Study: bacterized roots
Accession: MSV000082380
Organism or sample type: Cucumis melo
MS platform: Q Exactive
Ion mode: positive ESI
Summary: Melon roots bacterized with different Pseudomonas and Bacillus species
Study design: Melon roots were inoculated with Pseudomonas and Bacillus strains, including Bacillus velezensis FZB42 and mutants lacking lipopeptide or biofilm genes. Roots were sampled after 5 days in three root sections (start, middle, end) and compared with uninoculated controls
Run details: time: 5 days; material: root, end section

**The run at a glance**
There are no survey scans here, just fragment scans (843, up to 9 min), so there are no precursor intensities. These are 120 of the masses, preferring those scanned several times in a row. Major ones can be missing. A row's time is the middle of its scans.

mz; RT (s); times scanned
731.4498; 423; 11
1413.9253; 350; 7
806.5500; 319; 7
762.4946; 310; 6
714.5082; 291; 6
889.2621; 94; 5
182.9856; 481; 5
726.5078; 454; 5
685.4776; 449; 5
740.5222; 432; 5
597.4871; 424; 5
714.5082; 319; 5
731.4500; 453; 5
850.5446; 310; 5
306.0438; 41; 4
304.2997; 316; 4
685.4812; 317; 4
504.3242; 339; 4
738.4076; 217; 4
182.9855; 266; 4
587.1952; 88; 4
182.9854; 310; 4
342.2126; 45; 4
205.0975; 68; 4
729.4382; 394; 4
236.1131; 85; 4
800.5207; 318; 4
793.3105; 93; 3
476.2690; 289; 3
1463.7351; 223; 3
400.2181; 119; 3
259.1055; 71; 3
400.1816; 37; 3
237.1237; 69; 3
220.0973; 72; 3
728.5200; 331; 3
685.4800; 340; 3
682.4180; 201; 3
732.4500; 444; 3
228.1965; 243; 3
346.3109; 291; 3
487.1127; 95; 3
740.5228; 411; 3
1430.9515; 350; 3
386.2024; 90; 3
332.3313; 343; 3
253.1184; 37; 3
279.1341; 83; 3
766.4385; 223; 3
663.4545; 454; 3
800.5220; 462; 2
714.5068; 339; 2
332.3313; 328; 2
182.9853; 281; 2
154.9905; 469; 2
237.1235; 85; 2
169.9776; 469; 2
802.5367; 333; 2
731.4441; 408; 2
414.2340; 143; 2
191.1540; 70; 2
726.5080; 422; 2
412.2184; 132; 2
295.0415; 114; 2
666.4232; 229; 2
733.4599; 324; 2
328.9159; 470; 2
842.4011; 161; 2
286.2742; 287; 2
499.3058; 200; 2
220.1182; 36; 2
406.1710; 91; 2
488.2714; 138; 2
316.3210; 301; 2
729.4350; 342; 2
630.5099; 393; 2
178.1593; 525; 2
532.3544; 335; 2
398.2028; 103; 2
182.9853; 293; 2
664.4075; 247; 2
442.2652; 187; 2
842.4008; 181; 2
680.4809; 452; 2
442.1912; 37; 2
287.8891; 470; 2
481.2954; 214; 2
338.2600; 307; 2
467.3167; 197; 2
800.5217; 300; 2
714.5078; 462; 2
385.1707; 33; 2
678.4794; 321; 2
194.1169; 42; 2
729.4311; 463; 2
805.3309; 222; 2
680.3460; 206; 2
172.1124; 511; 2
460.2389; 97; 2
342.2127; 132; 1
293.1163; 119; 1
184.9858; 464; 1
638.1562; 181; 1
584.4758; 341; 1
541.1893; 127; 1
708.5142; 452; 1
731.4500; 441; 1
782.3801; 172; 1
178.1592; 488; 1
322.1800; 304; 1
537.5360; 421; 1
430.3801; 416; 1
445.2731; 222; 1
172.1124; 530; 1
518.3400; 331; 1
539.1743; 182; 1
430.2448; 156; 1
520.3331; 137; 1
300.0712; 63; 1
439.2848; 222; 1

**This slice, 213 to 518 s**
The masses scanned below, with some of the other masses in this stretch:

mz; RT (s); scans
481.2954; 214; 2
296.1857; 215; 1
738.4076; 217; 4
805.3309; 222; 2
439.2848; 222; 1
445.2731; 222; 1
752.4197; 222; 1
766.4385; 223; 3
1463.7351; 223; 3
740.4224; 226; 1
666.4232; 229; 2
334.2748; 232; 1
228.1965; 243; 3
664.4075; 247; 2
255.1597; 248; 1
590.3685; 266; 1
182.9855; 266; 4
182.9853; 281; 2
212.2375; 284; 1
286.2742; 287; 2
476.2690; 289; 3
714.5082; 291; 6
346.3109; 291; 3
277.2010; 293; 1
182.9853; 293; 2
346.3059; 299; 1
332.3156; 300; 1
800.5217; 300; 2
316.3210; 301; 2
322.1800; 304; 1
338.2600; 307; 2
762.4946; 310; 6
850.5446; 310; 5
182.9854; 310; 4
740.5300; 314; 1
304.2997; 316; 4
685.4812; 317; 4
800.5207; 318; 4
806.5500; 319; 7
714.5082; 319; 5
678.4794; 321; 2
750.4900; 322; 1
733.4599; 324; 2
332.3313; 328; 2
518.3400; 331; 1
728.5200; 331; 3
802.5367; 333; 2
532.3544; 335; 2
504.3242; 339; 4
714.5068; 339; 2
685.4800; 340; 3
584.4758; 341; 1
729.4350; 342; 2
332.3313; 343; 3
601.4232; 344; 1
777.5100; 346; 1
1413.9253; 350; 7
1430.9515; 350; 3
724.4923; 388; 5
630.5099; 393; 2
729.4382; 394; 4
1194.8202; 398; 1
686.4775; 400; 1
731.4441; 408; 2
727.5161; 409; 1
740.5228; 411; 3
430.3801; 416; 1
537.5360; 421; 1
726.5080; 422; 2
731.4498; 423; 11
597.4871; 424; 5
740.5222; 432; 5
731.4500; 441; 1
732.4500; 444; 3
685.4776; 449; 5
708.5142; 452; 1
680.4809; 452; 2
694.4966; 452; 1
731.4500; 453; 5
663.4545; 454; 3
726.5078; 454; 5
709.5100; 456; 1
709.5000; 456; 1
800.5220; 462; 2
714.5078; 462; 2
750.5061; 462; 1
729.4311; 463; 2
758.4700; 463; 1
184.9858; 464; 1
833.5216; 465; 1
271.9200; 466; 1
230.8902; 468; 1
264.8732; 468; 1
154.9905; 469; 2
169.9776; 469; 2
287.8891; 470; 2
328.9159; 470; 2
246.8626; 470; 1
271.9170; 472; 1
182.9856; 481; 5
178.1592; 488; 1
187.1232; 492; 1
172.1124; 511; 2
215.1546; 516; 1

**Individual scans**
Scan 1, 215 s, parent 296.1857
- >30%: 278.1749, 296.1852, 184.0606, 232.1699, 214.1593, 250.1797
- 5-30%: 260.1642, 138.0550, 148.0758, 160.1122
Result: Ion formula C16H26NO4+; adduct and structure open. Confidence 1.00.
Annotated peaks: 296.1852 = precursor; 278.1749 = C16H24NO3+ (H2O lost); 260.1642 = C16H22NO2+ (2 H2O lost); 250.1797 = C15H24NO2+ (CH2O2 lost); 232.1699 = C15H22NO+ (CH2O2 + H2O lost); 214.1593 = C15H20N+; 184.0606 = C8H10NO4+ (C8H16 lost); 160.1122 = C11H14N+ (C5H12O4 lost); 148.0758 = C9H10NO+ (C7H16O3 lost); 138.0550 = C7H8NO2+ (C9H18O2 lost)

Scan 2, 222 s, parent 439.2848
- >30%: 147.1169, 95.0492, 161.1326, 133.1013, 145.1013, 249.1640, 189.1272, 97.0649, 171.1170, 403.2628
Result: Ion formula C28H39O4+; adduct and structure open. Confidence 0.98. Likely class: Steroids and steroid derivatives.
Annotated peaks: 403.2628 = C28H35O2+ (2 H2O lost); 249.1640 = C19H21+ (C9H18O4 lost); 189.1272 = C13H17O+; 171.1170 = C13H15+; 161.1326 = C12H17+; 147.1169 = C11H15+; 145.1013 = C11H13+; 133.1013 = C10H13+; 97.0649 = C6H9O+; 95.0492 = C6H7O+

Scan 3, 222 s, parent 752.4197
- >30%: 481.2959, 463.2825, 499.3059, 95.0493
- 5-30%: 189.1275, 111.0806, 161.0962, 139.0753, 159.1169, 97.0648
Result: C39H62NO13+; most likely C39H58O13 as [M+NH4]+. No structure assigned. Confidence 0.91. Likely class: Steroids and steroid derivatives.
Annotated peaks: 499.3059 = C30H43O6+; 481.2959 = C30H41O5+; 189.1275 = C13H17O+; 161.0962 = C11H13O+; 159.1169 = C12H15+; 139.0753 = C8H11O2+; 111.0806 = C7H11O+; 97.0648 = C6H9O+; 95.0493 = C6H7O+

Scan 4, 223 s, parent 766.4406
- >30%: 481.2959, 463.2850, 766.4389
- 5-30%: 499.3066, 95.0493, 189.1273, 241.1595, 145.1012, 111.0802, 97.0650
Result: C40H64NO13+; most likely C40H60O13 as [M+NH4]+. No structure assigned. Confidence 0.93. Likely class: Steroids and steroid derivatives.
Annotated peaks: 766.4389 = precursor; 499.3066 = C30H43O6+; 481.2959 = C30H41O5+; 241.1595 = C17H21O+; 189.1273 = C13H17O+; 145.1012 = C11H13+; 111.0802 = C7H11O+; 97.0650 = C6H9O+; 95.0493 = C6H7O+

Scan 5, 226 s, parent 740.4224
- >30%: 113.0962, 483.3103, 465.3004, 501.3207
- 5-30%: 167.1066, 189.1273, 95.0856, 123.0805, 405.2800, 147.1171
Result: C38H62NO13+; most likely C38H58O13 as [M+NH4]+. No structure assigned. Confidence 0.99. Likely class: Steroids and steroid derivatives.
Annotated peaks: 501.3207 = C30H45O6+; 483.3103 = C30H43O5+; 405.2800 = C28H37O2+; 189.1273 = C13H17O+; 167.1066 = C10H15O2+; 147.1171 = C11H15+; 123.0805 = C8H11O+; 113.0962 = C7H13O+; 95.0856 = C7H11+
Chance of each structure for C38H58O13 [M+NH4]+: Arvenin II, CC(=O)OC(C)(C)CCC(=O)C(C)(O)C1C(O)CC2(C)C3CC=C4C(CC(OC5OC(CO)C(O)C(O)C5O)C(=O)C4(C)C)C3(C)C(=O)CC12C 0.26; other 0.74

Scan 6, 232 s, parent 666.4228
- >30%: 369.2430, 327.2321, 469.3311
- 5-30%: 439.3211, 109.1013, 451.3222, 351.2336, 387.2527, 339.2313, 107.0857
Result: C36H60NO10+; most likely C36H56O10 as [M+NH4]+. No structure assigned. Confidence 0.92.
Annotated peaks: 469.3311 = C30H45O4+ (C6H15NO6 lost); 439.3211 = C29H43O3+; 387.2527 = C24H35O4+; 369.2430 = C24H33O3+; 351.2336 = C24H31O2+; 339.2313 = C23H31O2+; 327.2321 = C22H31O2+; 109.1013 = C8H13+; 107.0857 = C8H11+

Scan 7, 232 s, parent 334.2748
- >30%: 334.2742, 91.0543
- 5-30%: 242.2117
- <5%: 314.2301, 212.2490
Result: Ion formula C21H36NO2+; adduct and structure open. Confidence 0.98.
Annotated peaks: 334.2742 = precursor; 242.2117 = C14H28NO2+ (C7H8 lost); 91.0543 = C7H7+

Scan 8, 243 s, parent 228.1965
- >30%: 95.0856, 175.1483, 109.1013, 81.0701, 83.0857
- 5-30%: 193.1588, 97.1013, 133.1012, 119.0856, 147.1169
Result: Ion formula C13H26NO2+; adduct and structure open. Confidence 1.00. Likely class: Fatty Acyls.
Annotated peaks: 193.1588 = C13H21O+ (H2O + NH3 lost); 175.1483 = C13H19+ (2 H2O + NH3 lost); 147.1169 = C11H15+; 133.1012 = C10H13+; 119.0856 = C9H11+; 109.1013 = C8H13+ (C5H13NO2 lost); 97.1013 = C7H13+ (C6H13NO2 lost); 95.0856 = C7H11+ (C6H15NO2 lost); 83.0857 = C6H11+ (C7H15NO2 lost); 81.0701 = C6H9+ (C7H17NO2 lost)

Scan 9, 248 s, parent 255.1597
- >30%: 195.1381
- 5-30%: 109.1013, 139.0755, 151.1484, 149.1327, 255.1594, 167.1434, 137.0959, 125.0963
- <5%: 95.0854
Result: Ion formula C14H23O4+; adduct and structure open. Confidence 0.99.
Annotated peaks: 255.1594 = precursor; 195.1381 = C12H19O2+ (C2H4O2 lost); 167.1434 = C11H19O+ (C3H4O3 lost); 151.1484 = C11H19+ (C3H4O4 lost); 149.1327 = C11H17+ (C3H6O4 lost); 139.0755 = C8H11O2+ (C6H12O2 lost); 137.0959 = C9H13O+ (C5H10O3 lost); 125.0963 = C8H13O+ (C6H10O3 lost); 109.1013 = C8H13+ (C6H10O4 lost); 95.0854 = C7H11+ (C7H12O4 lost)

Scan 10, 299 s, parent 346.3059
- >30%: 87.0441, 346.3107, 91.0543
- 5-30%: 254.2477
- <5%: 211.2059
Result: By mass alone: 91.0543 C7H7+, 87.0441 C4H7O2+. Often a marker: 91.0543 (benzyl or tropylium); isomers are possible. Formula candidates: C18H40N3O3+ 0.34. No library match.

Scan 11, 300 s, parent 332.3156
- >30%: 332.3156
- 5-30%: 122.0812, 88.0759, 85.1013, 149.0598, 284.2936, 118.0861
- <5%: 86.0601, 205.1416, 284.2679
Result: C19H42NO3+; most likely C19H41NO3 as [M+H]+. No structure assigned. Confidence 0.77.
Annotated peaks: 332.3156 = precursor; 122.0812 = C4H12NO3+; 118.0861 = C5H12NO2+; 88.0759 = C4H10NO+; 86.0601 = C4H8NO+; 85.1013 = C6H13+
Chance of each structure for C19H41NO3 [M+H]+: CCCCCCCCCCCCCCC[N+]([O-])(CCO)CCO (in silico) 0.19; other 0.81

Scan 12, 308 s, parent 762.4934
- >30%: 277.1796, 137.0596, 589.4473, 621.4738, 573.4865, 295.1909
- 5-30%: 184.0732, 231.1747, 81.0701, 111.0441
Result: Neutral losses: C2H8NO4P to 621.4738. By mass alone: 111.0441 C6H7O2+, 81.0701 C6H9+. Formula: undetermined. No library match.

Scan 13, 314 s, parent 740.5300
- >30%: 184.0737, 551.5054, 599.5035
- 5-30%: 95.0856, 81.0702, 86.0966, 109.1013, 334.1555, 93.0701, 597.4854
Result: By mass alone: 109.1013 C8H13+, 95.0856 C7H11+, 93.0701 C7H9+, 86.0966 C5H12N+, 81.0702 C6H9+. Formula candidates: C39H75NNaO10+ 0.18. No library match.

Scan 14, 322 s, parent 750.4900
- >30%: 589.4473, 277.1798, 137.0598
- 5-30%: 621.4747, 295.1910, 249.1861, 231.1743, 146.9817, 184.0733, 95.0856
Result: By mass alone: 95.0856 C7H11+. Formula candidates: C36H74NNaO11P+ 0.11. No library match.

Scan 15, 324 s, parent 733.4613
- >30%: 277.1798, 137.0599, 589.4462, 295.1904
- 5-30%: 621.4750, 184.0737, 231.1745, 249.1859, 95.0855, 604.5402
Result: By mass alone: 95.0855 C7H11+. Formula: undetermined. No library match.

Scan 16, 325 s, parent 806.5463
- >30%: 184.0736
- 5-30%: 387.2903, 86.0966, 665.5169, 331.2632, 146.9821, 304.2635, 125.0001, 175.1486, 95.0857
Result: By mass alone: 95.0857 C7H11+, 86.0966 C5H12N+. Formula: undetermined. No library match.

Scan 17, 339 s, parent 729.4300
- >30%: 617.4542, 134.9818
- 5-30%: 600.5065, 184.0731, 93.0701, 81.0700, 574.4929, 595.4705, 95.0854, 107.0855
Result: By mass alone: 107.0855 C8H11+, 95.0854 C7H11+, 93.0701 C7H9+, 81.0700 C6H9+. Formula: undetermined. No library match.

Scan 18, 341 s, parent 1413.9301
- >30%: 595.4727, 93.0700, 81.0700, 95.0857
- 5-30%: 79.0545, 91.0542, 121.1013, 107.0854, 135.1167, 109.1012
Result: Best ion formula, uncertain: C80H135O16P2+. This ion alone may not settle the call. Confidence 0.56.
Annotated peaks: 135.1167 = C10H15+; 121.1013 = C9H13+; 109.1012 = C8H13+; 107.0854 = C8H11+; 95.0857 = C7H11+; 93.0700 = C7H9+; 91.0542 = C7H7+; 81.0700 = C6H9+; 79.0545 = C6H7+

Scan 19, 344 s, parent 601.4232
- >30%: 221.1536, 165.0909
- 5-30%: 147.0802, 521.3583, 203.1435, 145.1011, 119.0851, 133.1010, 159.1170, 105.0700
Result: Best ion formula, uncertain: C40H57O4+. Confidence 0.79.
Annotated peaks: 221.1536 = C14H21O2+; 203.1435 = C14H19O+; 165.0909 = C10H13O2+; 159.1170 = C12H15+; 147.0802 = C10H11O+; 145.1011 = C11H13+; 133.1010 = C10H13+; 119.0851 = C9H11+; 105.0700 = C8H9+

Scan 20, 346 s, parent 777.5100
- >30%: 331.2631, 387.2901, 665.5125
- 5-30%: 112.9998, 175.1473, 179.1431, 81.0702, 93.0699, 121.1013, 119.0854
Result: By mass alone: 121.1013 C9H13+, 119.0854 C9H11+, 93.0699 C7H9+, 81.0702 C6H9+. Formula: undetermined. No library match.

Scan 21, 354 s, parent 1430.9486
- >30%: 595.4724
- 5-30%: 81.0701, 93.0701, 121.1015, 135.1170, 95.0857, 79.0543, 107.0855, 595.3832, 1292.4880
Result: Best ion formula, uncertain: C80H138NO16P2+. This ion alone may not settle the call. Some main peaks are unassigned, so the spectrum may be mixed.

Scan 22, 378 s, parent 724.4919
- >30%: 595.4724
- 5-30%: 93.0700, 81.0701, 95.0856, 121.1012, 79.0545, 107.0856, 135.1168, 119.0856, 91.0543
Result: Best ion formula, uncertain: C40H71NO8P+. Confidence 0.86.
Annotated peaks: 135.1168 = C10H15+; 121.1012 = C9H13+; 119.0856 = C9H11+; 107.0856 = C8H11+; 95.0856 = C7H11+; 93.0700 = C7H9+; 91.0543 = C7H7+; 81.0701 = C6H9+; 79.0545 = C6H7+

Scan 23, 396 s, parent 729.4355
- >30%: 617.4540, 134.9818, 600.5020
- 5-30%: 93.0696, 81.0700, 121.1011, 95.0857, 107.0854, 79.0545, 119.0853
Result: By mass alone: 121.1011 C9H13+, 119.0853 C9H11+, 107.0854 C8H11+, 95.0857 C7H11+, 93.0696 C7H9+, 81.0700 C6H9+, 79.0545 C6H7+. Formula: undetermined. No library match.

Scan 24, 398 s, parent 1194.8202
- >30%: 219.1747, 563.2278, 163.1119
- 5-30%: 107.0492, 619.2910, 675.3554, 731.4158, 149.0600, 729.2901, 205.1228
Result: Likely Antioxidant 1010, CC(C)(C)c1cc(CCC(=O)OCC(COC(=O)CCc2cc(C(C)(C)C)c(O)c(C(C)(C)C)c2)(COC(=O)CCc2cc(C(C)(C)C)c(O)c(C(C)(C)C)c2)COC(=O)CCc2cc(C(C)(C)C)c(O)c(C(C)(C)C)c2)cc(C(C)(C)C)c1O (C73H108O12, [M+NH4]+). Confidence 0.85.
Annotated peaks: 731.4158 = C44H59O9+; 729.2901 = C41H45O12+; 219.1747 = C15H23O+ (*Cc1cc(C(C)(C)C)c(O)c(C(C)(C)C)c1); 205.1228 = C13H17O2+; 163.1119 = C11H15O+; 149.0600 = C9H9O2+; 107.0492 = C7H7O+ hydroxybenzyl
Chance of each structure for C73H108O12 [M+NH4]+: Antioxidant 1010, CC(C)(C)c1cc(CCC(=O)OCC(COC(=O)CCc2cc(C(C)(C)C)c(O)c(C(C)(C)C)c2)(COC(=O)CCc2cc(C(C)(C)C)c(O)c(C(C)(C)C)c2)COC(=O)CCc2cc(C(C)(C)C)c(O)c(C(C)(C)C)c2)cc(C(C)(C)C)c1O 0.85; other 0.15

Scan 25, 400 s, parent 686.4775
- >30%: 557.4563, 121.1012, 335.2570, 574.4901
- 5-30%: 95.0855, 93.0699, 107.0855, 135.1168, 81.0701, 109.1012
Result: By mass alone: 135.1168 C10H15+, 121.1012 C9H13+, 109.1012 C8H13+, 107.0855 C8H11+, 95.0855 C7H11+, 93.0699 C7H9+, 81.0701 C6H9+. Formula candidates: C36H68N3O7S+ 0.49. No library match.

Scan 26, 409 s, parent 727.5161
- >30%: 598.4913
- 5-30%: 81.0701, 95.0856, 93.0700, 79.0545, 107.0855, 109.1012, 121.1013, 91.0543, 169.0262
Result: By mass alone: 121.1013 C9H13+, 109.1012 C8H13+, 107.0855 C8H11+, 95.0856 C7H11+, 93.0700 C7H9+, 91.0543 C7H7+, 81.0701 C6H9+, 79.0545 C6H7+. Formula: undetermined. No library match.

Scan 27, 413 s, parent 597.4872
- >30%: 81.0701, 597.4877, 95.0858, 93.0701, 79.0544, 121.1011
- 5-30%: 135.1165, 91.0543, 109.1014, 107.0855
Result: Best ion formula, uncertain: C39H65O4+.
Annotated peaks: 597.4877 = precursor; 135.1165 = C10H15+; 121.1011 = C9H13+; 109.1014 = C8H13+; 107.0855 = C8H11+; 95.0858 = C7H11+; 93.0701 = C7H9+; 91.0543 = C7H7+; 81.0701 = C6H9+; 79.0544 = C6H7+

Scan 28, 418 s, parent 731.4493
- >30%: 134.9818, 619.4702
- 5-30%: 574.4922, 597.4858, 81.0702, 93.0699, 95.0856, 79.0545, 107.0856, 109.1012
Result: By mass alone: 109.1012 C8H13+, 107.0856 C8H11+, 95.0856 C7H11+, 93.0699 C7H9+, 81.0702 C6H9+, 79.0545 C6H7+. Formula: undetermined. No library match.

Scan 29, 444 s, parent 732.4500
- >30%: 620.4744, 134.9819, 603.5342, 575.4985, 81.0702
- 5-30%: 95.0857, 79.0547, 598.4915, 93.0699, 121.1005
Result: By mass alone: 95.0857 C7H11+, 93.0699 C7H9+, 81.0702 C6H9+, 79.0547 C6H7+. Formula: undetermined. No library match.

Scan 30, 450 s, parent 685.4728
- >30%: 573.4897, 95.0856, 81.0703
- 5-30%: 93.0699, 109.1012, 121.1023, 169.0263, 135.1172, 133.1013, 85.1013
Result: By mass alone: 135.1172 C10H15+, 133.1013 C10H13+, 109.1012 C8H13+, 95.0856 C7H11+, 93.0699 C7H9+, 85.1013 C6H13+, 81.0703 C6H9+. Formula: undetermined. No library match.

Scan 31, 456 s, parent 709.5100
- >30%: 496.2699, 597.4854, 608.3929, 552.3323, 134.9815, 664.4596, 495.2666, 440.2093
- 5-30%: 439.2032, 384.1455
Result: Formula: undetermined. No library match.

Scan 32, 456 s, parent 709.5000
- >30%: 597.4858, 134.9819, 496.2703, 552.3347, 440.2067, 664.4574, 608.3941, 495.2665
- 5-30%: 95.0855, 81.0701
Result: By mass alone: 95.0855 C7H11+, 81.0701 C6H9+. Formula: undetermined. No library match.

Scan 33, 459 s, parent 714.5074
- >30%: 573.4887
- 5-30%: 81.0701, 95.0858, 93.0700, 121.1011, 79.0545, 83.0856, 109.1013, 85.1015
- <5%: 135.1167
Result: Fragments are those of a phosphatidylethanolamine. Mass fits PE 34:3, C39H72NO8P, as [M+H]+.
Annotated peaks: 573.4887 = C37H65O4+ (C2H8NO4P lost); 135.1167 = C10H15+; 121.1011 = C9H13+; 109.1013 = C8H13+; 95.0858 = C7H11+; 93.0700 = C7H9+; 85.1015 = C6H13+; 83.0856 = C6H11+; 81.0701 = C6H9+; 79.0545 = C6H7+

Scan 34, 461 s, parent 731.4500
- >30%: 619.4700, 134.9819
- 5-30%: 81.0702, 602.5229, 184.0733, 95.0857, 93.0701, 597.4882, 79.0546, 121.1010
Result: By mass alone: 121.1010 C9H13+, 95.0857 C7H11+, 93.0701 C7H9+, 81.0702 C6H9+, 79.0546 C6H7+. Formula: undetermined. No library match.

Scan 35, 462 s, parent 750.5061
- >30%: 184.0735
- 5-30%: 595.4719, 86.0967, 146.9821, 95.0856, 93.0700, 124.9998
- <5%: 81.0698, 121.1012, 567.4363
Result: C42H73NO8P+; most likely C42H72NO8P as [M+H]+. No structure assigned. Confidence 0.89. Likely class: Glycerophospholipids.
Annotated peaks: 184.0735 = C5H15NO4P+; 124.9998 = C2H6O4P+; 95.0856 = C7H11+; 93.0700 = C7H9+; 86.0967 = C5H12N+; 81.0698 = C6H9+

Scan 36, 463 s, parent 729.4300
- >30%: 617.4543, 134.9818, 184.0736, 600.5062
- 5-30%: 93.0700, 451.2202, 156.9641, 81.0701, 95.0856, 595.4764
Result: By mass alone: 95.0856 C7H11+, 93.0700 C7H9+, 81.0701 C6H9+. Formula: undetermined. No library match.

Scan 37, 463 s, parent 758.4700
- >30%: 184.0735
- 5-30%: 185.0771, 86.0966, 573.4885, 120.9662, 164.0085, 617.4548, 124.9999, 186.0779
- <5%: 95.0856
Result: Appears at about the same time as scan 33, and together they fit one molecule, C39H72NO8P, as [M+H]+ there and [M+2Na-H]+ here. Without that clue: Best ion formula, uncertain: C41H70NNaO8P+. This ion alone may not settle the call. Confidence 0.68.
Annotated peaks: 573.4885 = C37H65O4+ (C4H5NNaO4P lost); 164.0085 = C2H8NNaO4P+; 95.0856 = C7H11+; 86.0966 = C5H12N+

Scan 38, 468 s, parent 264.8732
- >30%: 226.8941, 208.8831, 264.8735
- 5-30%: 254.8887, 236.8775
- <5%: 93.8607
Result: Reads as inorganic or metal-containing ion. Confidence 0.80.

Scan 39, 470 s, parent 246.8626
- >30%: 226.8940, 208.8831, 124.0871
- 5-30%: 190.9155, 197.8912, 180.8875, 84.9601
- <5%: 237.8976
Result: Reads as inorganic or metal-containing ion. Confidence 0.80.

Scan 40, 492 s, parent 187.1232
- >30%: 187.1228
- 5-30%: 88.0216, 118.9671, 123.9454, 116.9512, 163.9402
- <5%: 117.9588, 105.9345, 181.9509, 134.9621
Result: Reads as inorganic or metal-containing ion. A better scan would help confirm this. Confidence 0.75.

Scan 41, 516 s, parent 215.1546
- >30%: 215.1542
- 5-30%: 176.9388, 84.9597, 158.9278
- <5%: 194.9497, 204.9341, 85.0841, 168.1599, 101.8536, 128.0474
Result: Reads as inorganic or metal-containing ion. Confidence 0.80.

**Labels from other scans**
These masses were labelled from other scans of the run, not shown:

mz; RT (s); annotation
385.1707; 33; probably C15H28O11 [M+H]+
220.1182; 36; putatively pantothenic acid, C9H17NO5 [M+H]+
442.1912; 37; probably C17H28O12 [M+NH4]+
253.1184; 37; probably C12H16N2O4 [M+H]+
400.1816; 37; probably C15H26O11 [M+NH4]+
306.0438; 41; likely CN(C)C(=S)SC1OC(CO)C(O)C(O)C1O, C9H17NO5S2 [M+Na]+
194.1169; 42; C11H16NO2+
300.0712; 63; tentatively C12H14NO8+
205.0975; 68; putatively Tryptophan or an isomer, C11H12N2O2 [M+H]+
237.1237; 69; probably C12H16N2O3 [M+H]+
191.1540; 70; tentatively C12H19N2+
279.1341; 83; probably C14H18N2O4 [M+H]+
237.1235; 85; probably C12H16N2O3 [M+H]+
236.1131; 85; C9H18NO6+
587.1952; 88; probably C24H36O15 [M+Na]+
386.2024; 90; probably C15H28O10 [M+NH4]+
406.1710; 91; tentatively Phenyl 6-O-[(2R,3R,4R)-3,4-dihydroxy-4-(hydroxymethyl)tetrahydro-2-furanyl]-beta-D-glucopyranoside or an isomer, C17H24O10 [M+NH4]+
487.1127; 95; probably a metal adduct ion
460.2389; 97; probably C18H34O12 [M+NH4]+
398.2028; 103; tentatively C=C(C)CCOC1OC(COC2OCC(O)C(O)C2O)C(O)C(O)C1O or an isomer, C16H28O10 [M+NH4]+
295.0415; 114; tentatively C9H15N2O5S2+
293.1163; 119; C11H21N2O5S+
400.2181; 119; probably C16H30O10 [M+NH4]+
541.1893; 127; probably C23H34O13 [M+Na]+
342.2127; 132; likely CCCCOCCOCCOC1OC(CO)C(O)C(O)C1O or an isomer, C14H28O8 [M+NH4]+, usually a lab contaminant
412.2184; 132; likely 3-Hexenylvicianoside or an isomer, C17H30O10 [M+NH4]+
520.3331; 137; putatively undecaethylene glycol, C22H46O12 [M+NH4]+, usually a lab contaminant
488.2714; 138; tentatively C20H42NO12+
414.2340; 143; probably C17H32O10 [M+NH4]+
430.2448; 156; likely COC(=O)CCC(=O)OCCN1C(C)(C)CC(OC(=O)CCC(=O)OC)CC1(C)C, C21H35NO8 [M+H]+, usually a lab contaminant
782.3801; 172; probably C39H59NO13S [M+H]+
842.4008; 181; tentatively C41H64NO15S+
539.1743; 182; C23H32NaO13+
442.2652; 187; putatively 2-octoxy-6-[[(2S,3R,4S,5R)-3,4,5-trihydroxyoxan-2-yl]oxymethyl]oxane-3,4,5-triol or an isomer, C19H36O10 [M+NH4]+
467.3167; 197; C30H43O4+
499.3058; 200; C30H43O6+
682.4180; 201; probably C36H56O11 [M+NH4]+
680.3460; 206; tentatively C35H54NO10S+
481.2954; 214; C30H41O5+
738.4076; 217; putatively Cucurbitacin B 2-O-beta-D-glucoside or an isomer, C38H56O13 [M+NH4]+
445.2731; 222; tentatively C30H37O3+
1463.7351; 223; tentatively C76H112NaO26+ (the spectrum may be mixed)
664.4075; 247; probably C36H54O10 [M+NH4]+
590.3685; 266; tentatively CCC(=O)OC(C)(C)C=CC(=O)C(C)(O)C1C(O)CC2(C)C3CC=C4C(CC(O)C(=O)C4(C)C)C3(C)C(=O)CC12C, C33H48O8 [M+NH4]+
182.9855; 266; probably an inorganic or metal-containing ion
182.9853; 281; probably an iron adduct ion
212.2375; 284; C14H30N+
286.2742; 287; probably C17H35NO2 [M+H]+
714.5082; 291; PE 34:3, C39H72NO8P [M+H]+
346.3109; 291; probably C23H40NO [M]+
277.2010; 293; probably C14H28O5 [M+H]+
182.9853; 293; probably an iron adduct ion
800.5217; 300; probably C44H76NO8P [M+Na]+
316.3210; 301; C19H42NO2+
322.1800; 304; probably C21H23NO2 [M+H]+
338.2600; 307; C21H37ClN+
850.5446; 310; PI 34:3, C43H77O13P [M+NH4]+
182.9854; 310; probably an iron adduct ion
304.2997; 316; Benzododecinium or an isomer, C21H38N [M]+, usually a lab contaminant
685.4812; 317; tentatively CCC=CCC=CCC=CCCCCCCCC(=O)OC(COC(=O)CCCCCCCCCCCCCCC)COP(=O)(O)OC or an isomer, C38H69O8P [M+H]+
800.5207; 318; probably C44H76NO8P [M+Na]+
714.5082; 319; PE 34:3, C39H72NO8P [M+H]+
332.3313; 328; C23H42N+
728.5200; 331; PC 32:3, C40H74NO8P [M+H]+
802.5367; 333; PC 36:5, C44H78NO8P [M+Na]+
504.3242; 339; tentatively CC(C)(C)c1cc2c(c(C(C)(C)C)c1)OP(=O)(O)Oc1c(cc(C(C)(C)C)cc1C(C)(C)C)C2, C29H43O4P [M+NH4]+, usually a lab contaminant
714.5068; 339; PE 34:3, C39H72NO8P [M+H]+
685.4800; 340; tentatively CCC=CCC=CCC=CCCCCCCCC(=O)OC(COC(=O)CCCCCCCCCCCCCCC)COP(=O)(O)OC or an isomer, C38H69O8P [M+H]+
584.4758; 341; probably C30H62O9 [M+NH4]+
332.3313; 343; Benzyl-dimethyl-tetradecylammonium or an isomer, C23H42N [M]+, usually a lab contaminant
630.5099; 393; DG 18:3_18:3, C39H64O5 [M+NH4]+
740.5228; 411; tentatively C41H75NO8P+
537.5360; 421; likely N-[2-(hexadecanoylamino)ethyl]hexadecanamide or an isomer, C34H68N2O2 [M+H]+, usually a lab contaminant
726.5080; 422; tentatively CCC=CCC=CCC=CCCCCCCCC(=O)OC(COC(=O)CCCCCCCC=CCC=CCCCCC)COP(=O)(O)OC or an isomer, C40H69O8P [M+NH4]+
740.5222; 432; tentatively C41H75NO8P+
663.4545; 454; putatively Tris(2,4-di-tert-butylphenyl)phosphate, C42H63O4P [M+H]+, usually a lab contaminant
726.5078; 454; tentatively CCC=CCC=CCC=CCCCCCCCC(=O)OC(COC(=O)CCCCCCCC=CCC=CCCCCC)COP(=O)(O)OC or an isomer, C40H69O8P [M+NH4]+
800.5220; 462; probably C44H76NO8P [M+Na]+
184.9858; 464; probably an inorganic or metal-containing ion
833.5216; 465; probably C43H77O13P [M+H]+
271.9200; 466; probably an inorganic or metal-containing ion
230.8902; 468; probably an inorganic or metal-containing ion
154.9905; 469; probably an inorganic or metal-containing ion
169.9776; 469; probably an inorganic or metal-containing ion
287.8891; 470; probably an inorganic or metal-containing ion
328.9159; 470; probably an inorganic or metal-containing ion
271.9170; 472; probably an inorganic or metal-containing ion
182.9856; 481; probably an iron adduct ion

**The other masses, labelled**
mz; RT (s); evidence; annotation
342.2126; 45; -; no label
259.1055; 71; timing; probably [M+Na]+ of the molecule that gives 237.1237 (C12H16N2O3)
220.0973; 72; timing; probably [M+H-NH3]+ of the molecule that gives 237.1237 (C12H16N2O3)
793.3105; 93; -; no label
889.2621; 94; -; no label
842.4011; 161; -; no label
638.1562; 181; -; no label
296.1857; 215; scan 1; C16H26NO4+
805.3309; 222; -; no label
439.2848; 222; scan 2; C28H39O4+
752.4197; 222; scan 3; probably C39H58O13 [M+NH4]+
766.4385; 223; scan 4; probably C40H60O13 [M+NH4]+
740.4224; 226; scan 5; probably C38H58O13 [M+NH4]+
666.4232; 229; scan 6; probably C36H56O10 [M+NH4]+
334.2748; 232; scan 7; C21H36NO2+
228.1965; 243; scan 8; C13H26NO2+
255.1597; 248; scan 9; C14H23O4+
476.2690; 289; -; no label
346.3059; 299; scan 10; no label
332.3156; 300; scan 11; probably C19H41NO3 [M+H]+
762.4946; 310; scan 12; no label
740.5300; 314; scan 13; no label
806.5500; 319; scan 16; no label
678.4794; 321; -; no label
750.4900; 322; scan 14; no label
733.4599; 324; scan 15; no label
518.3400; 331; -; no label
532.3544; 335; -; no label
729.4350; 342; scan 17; no label
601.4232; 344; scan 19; tentatively C40H57O4+
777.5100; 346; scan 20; no label
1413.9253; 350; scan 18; tentatively C80H135O16P2+
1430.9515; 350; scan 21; tentatively C80H138NO16P2+ (the spectrum may be mixed)
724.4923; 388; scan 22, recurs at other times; tentatively C40H71NO8P+ (perhaps background, or a peak's tail)
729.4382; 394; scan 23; no label
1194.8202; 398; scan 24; likely Antioxidant 1010, C73H108O12 [M+NH4]+, usually a lab contaminant
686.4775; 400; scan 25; no label
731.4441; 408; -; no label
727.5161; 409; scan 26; no label
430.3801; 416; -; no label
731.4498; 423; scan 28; no label
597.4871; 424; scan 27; tentatively C39H65O4+
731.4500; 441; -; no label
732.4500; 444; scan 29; no label
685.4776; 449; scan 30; no label
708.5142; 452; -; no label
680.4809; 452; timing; probably [M+NH4]+ of the molecule that gives 663.4545 (putatively Tris(2,4-di-tert-butylphenyl)phosphate), usually a lab contaminant
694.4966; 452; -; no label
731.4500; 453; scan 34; no label
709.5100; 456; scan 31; no label
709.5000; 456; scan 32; no label
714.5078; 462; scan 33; PE 34:3, C39H72NO8P [M+H]+
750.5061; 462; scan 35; probably C42H72NO8P [M+H]+
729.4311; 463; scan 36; no label
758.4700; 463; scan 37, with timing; tentatively C41H70NNaO8P+, though it may just be [M+2Na-H]+ of the molecule that gives 714.5078 (PE 34:3)
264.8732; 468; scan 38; probably an inorganic or metal-containing ion
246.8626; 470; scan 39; probably an inorganic or metal-containing ion
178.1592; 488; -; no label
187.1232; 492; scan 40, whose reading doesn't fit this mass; no label
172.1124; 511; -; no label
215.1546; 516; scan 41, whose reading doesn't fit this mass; no label
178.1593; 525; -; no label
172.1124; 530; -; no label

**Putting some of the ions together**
- At 69 s, 3 masses probably come from one molecule, C12H16N2O3: 237.1237 [M+H]+, 259.1055 [M+Na]+ and 220.0973 [M+H-NH3]+.
- At 454 s, 2 masses probably come from one molecule, putatively Tris(2,4-di-tert-butylphenyl)phosphate (C42H63O4P), usually a lab contaminant: 663.4545 [M+H]+ and 680.4809 [M+NH4]+.